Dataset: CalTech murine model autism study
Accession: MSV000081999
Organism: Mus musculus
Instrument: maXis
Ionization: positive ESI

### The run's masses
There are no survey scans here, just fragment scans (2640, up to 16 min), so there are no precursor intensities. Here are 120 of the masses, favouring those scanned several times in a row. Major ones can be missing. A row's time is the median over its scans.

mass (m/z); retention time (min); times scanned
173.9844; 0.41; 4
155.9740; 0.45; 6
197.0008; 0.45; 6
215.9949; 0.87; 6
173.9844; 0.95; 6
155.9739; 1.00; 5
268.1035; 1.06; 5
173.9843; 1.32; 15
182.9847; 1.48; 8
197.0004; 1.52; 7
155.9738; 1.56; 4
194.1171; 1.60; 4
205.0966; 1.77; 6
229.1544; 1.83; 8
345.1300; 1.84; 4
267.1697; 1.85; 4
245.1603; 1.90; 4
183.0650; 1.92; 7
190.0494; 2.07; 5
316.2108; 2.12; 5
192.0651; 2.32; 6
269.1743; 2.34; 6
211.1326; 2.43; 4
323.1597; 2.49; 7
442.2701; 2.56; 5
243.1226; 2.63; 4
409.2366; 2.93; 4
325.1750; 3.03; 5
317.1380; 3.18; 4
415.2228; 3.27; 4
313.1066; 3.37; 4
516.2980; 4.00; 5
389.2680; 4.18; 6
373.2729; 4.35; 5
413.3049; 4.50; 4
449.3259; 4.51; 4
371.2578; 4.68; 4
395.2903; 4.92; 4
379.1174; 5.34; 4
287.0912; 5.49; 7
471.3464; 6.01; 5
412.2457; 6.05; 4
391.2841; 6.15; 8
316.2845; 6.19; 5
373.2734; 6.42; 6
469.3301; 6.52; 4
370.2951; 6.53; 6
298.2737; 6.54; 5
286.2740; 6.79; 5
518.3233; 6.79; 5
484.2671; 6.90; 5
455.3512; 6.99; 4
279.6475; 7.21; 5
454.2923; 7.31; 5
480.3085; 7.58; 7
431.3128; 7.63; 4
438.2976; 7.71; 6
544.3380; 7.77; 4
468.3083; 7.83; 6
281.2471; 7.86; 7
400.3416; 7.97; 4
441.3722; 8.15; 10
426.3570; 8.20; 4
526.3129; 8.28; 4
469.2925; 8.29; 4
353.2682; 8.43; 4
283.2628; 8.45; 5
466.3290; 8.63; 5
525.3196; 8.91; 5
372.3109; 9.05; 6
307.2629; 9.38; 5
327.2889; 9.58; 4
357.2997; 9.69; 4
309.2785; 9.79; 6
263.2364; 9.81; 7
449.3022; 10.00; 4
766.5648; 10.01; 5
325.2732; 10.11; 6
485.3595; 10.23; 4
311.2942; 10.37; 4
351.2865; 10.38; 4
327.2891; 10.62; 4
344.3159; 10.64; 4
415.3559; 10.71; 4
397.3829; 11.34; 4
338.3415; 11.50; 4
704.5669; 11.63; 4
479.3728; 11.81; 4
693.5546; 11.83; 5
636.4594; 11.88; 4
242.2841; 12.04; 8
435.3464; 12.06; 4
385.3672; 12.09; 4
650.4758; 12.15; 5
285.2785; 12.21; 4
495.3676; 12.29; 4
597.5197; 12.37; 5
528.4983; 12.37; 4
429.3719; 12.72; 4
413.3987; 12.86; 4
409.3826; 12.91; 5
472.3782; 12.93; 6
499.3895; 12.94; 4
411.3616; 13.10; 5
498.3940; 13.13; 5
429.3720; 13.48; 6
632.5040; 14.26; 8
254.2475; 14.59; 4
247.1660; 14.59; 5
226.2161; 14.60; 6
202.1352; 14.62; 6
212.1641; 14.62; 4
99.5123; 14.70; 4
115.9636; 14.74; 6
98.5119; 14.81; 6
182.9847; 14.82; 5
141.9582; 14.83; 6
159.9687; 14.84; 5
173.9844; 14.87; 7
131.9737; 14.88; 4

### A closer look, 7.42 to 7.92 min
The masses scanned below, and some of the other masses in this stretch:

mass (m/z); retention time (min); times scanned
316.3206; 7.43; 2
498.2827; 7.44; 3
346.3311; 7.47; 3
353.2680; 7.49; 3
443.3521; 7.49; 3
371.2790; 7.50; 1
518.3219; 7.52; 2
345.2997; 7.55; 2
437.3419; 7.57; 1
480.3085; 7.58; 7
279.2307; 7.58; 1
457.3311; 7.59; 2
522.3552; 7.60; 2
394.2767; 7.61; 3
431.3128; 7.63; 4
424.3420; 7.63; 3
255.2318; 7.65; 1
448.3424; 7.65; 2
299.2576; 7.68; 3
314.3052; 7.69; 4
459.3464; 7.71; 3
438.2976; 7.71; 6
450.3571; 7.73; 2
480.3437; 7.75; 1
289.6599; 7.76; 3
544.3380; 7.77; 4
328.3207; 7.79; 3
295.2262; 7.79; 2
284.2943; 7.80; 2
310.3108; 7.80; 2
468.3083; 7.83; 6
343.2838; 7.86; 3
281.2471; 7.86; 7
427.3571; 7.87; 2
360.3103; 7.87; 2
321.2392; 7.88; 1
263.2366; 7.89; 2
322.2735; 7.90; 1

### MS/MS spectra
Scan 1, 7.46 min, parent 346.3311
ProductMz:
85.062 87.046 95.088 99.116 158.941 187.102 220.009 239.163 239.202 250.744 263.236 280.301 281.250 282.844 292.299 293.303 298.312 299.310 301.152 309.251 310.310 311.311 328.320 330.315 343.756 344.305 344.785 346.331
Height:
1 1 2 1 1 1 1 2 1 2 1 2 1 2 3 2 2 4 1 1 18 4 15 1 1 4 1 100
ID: The ion is C20H44NO3+. Confidence 0.98.
Peak formulas, by exact mass: 346.331 C20H44NO3+ (precursor); 328.320 C20H42NO2+; 310.310 C20H40NO+; 292.299 C20H38N+; 99.116 C7H15+

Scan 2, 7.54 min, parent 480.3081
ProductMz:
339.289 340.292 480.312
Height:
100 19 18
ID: [M+H]+ of LPE 18:1, C23H46NO7P (rule-based lipid annotation).
Peak formulas, by exact mass: 480.312 C23H47NO7P+ (precursor); 339.289 C21H39O3+

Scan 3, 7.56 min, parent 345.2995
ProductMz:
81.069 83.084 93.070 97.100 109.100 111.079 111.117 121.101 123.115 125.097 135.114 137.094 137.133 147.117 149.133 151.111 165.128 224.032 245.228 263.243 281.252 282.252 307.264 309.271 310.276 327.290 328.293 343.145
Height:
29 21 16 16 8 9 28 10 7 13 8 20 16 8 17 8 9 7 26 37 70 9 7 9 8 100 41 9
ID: Best ion formula, uncertain: C20H41O4+. This spectrum alone may not be enough to confirm it.

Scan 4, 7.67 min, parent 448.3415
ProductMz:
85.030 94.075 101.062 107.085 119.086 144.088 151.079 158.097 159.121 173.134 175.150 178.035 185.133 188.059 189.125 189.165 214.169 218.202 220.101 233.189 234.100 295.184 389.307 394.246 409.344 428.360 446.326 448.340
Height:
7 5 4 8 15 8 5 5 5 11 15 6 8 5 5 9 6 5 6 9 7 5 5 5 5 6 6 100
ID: The ion is C27H46NO4+.

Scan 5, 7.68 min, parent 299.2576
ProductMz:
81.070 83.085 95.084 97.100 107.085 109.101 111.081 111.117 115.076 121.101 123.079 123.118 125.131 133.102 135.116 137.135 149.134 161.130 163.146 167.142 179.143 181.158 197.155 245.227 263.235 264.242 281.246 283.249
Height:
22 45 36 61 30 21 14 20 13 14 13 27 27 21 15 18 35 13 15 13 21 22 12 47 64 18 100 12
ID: The ion is C18H35O3+. Confidence 1.00.
Peak formulas, by exact mass: 281.246 C18H33O2+; 263.235 C18H31O+; 181.158 C12H21O+; 167.142 C11H19O+; 135.116 C10H15+; 121.101 C9H13+; 111.117 C8H15+; 111.081 C7H11O+; 109.101 C8H13+; 107.085 C8H11+; 97.100 C7H13+; 83.085 C6H11+; 81.070 C6H9+

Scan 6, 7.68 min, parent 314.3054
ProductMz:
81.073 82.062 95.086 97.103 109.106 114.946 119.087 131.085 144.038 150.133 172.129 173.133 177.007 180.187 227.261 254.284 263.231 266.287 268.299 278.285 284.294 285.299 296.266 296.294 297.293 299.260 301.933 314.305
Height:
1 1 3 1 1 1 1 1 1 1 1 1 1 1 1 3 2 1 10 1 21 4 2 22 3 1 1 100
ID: C19H40NO2+; most likely C19H39NO2 as [M+H]+. No structure assigned. This scan alone may not settle the call. Confidence 0.75.
Peak formulas, by exact mass: 314.305 C19H40NO2+ (precursor); 296.294 C19H38NO+; 284.294 C18H38NO+; 268.299 C18H38N+; 95.086 C7H11+

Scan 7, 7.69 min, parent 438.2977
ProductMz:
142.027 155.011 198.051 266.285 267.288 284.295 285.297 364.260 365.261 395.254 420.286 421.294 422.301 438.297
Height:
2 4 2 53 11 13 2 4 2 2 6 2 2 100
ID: The ion is C21H45NO6P+.

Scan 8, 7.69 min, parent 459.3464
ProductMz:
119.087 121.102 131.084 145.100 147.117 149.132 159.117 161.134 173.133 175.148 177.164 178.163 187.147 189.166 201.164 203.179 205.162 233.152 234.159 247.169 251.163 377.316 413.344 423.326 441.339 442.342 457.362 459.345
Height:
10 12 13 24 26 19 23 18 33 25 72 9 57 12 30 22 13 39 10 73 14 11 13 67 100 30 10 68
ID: C29H47O4+; most likely C29H46O4 as [M+H]+. No structure assigned.

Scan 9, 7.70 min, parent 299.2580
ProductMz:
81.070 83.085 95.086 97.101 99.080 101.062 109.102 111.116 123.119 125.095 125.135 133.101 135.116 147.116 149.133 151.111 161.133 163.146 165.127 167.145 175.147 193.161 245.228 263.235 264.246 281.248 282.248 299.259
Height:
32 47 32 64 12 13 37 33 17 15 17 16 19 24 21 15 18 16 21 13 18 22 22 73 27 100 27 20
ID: The ion is C18H35O3+. This scan alone may not settle the call.

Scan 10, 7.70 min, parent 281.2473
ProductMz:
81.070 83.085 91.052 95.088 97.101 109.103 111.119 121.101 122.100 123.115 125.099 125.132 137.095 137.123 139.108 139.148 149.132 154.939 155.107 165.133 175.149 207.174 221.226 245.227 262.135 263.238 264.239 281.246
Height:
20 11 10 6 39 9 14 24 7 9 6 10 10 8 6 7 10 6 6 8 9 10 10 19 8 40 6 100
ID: The ion is C18H33O2+.

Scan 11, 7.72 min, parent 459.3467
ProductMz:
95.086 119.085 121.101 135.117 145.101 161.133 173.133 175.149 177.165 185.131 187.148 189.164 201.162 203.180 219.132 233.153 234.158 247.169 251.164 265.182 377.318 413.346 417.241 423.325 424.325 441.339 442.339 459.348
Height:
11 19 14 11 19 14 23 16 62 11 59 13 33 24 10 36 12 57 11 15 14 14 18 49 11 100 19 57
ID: Mass differences fit 2 H2O to 423.325. Small ions: 145.101 C11H13+, 135.117 C10H15+, 121.101 C9H13+, 119.085 C9H11+, 95.086 C7H11+. No confident formula. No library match.

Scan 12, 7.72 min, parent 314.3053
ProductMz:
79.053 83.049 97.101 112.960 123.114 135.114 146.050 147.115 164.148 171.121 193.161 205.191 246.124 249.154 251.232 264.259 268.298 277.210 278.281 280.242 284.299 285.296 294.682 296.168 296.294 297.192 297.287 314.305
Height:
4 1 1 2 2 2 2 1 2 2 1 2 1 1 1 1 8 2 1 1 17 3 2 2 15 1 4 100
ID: C19H40NO2+; most likely C19H39NO2 as [M+H]+. No structure assigned.

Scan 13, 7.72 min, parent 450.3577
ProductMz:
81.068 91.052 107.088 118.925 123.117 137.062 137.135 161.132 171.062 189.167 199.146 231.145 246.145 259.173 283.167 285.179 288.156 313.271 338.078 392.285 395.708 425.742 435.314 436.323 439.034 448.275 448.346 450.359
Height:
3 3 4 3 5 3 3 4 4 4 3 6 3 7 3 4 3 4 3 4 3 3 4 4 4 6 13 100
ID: Small ions: 161.132 C12H17+. No confident formula. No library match.

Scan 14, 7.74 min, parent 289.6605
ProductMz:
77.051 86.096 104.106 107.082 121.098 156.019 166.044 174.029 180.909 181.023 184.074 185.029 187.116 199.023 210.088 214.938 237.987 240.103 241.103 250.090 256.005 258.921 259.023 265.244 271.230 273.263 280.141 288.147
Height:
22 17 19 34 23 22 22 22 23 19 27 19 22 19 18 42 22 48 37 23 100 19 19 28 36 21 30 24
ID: Small ions: 86.096 C5H12N+. No confident formula. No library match.

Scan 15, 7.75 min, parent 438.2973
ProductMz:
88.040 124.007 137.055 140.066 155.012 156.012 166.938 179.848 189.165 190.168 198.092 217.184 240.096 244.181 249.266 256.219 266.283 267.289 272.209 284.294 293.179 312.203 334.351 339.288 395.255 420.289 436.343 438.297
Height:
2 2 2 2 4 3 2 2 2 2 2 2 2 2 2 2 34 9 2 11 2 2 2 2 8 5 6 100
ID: A weak lead: LPE O-16:1, C21H44NO6P, [M+H]+. Confidence 0.58.
Peak formulas, by exact mass: 438.297 C21H45NO6P+ (precursor); 395.255 C19H40O6P+; 339.288 C21H39O3+; 284.294 C18H38NO+; 266.283 C18H36N+; 88.040 C3H6NO2+

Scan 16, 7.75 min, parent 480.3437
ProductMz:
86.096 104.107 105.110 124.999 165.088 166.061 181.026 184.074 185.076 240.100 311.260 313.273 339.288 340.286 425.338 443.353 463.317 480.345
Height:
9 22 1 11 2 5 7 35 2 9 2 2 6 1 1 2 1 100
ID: C24H51NO6P+; most likely C24H50NO6P as [M+H]+. No structure assigned. Confidence 0.96. Likely class: Glycerophospholipids.
Peak formulas, by exact mass: 480.345 C24H51NO6P+ (precursor); 339.288 C21H39O3+; 313.273 C19H37O3+; 240.100 C8H19NO5P+; 184.074 C5H15NO4P+; 181.026 C5H10O5P+; 166.061 C9H10O3+•; 124.999 C2H6O4P+; 104.107 C5H14NO+; 86.096 C5H12N+

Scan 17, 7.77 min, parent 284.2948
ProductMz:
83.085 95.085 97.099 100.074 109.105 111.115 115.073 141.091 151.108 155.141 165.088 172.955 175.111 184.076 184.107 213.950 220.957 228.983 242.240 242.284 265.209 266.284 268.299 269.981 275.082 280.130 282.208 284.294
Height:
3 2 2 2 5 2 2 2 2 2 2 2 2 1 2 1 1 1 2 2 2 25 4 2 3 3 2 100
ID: C18H38NO+; most likely C18H37NO as [M+H]+. No structure assigned. Confidence 0.90.
Peak formulas, by exact mass: 284.294 C18H38NO+ (precursor); 266.284 C18H36N+; 242.284 C16H36N+; 100.074 C5H10NO+; 95.085 C7H11+; 83.085 C6H11+

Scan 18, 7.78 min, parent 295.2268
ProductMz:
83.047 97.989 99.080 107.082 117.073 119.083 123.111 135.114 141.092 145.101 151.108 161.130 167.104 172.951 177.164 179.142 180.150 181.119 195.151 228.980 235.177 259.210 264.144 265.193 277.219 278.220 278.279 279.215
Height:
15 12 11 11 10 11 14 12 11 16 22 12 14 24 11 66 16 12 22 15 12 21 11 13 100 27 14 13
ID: Best ion formula, uncertain: C18H31O3+. Much of the strong signal is not assigned to this ion.

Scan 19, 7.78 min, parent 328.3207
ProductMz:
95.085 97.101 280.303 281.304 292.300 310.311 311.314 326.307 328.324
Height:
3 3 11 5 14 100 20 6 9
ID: The ion is C20H42NO2+. This scan alone may not settle the call.

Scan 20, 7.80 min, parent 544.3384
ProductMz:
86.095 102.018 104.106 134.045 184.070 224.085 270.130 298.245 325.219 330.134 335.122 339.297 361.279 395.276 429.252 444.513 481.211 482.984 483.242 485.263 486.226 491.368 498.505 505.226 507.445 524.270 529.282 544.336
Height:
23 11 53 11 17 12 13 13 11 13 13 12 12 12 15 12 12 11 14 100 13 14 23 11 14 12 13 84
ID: A weak lead: LPC 20:4, C28H50NO7P, [M+H]+.

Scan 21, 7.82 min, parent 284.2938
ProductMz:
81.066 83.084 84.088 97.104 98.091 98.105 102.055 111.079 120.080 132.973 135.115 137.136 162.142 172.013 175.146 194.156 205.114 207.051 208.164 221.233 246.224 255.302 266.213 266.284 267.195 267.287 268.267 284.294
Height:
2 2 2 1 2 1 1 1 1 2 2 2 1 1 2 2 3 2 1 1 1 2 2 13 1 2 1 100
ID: The ion is C18H38NO+.

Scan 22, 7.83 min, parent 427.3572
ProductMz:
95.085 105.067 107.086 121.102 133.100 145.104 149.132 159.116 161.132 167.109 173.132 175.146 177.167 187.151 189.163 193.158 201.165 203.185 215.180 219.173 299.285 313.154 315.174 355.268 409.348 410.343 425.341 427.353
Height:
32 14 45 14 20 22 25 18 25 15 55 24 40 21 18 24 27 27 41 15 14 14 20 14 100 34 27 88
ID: Best ion formula, uncertain: C29H47O2+.

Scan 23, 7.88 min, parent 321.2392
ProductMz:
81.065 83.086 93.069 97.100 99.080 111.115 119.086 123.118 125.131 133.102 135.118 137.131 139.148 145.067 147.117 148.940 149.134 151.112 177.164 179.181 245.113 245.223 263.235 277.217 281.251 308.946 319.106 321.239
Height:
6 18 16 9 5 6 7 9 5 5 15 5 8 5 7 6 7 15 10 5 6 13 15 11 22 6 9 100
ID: Best ion formula, uncertain: C18H34NaO3+. Another ion of the same compound would help confirm this.

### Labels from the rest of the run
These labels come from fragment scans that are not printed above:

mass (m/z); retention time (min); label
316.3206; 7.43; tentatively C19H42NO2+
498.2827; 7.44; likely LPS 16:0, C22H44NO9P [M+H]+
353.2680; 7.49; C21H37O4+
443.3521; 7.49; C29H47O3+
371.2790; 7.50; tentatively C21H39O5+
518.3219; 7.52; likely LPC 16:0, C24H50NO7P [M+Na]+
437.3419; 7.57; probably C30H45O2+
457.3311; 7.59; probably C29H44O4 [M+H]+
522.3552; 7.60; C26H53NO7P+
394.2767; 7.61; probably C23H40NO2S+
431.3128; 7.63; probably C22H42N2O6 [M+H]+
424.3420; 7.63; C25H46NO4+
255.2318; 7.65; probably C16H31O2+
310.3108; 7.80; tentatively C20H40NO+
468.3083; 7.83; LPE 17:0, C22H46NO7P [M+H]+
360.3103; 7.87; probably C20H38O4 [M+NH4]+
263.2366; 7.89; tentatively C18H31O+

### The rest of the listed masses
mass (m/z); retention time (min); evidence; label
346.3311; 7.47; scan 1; C20H44NO3+
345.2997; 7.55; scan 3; tentatively C20H41O4+
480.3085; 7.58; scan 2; LPE 18:1, C23H46NO7P [M+H]+
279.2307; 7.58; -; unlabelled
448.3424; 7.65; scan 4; probably C27H46NO4+
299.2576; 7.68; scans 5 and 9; C18H35O3+
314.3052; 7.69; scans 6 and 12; probably C19H39NO2 [M+H]+
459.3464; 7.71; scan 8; probably C29H46O4 [M+H]+
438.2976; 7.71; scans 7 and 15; tentatively LPE O-16:1, C21H44NO6P [M+H]+
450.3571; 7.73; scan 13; unlabelled
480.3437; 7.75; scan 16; probably C24H50NO6P [M+H]+
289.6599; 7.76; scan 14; unlabelled
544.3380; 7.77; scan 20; tentatively LPC 20:4, C28H50NO7P [M+H]+
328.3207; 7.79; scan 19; probably C20H42NO2+
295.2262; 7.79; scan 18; tentatively C18H31O3+ (the spectrum may be mixed)
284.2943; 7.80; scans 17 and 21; probably C18H37NO [M+H]+
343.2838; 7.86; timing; probably [M+H]+ of the molecule that gives 360.3103 (C20H38O4)
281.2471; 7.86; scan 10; probably C18H33O2+
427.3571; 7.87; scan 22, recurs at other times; tentatively C29H47O2+ (perhaps background, or a peak's tail)
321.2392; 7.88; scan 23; tentatively C18H34NaO3+
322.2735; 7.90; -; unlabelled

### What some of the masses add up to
- At 7.87 min, 2 masses probably come from one molecule, C20H38O4: 360.3103 [M+NH4]+ and 343.2838 [M+H]+.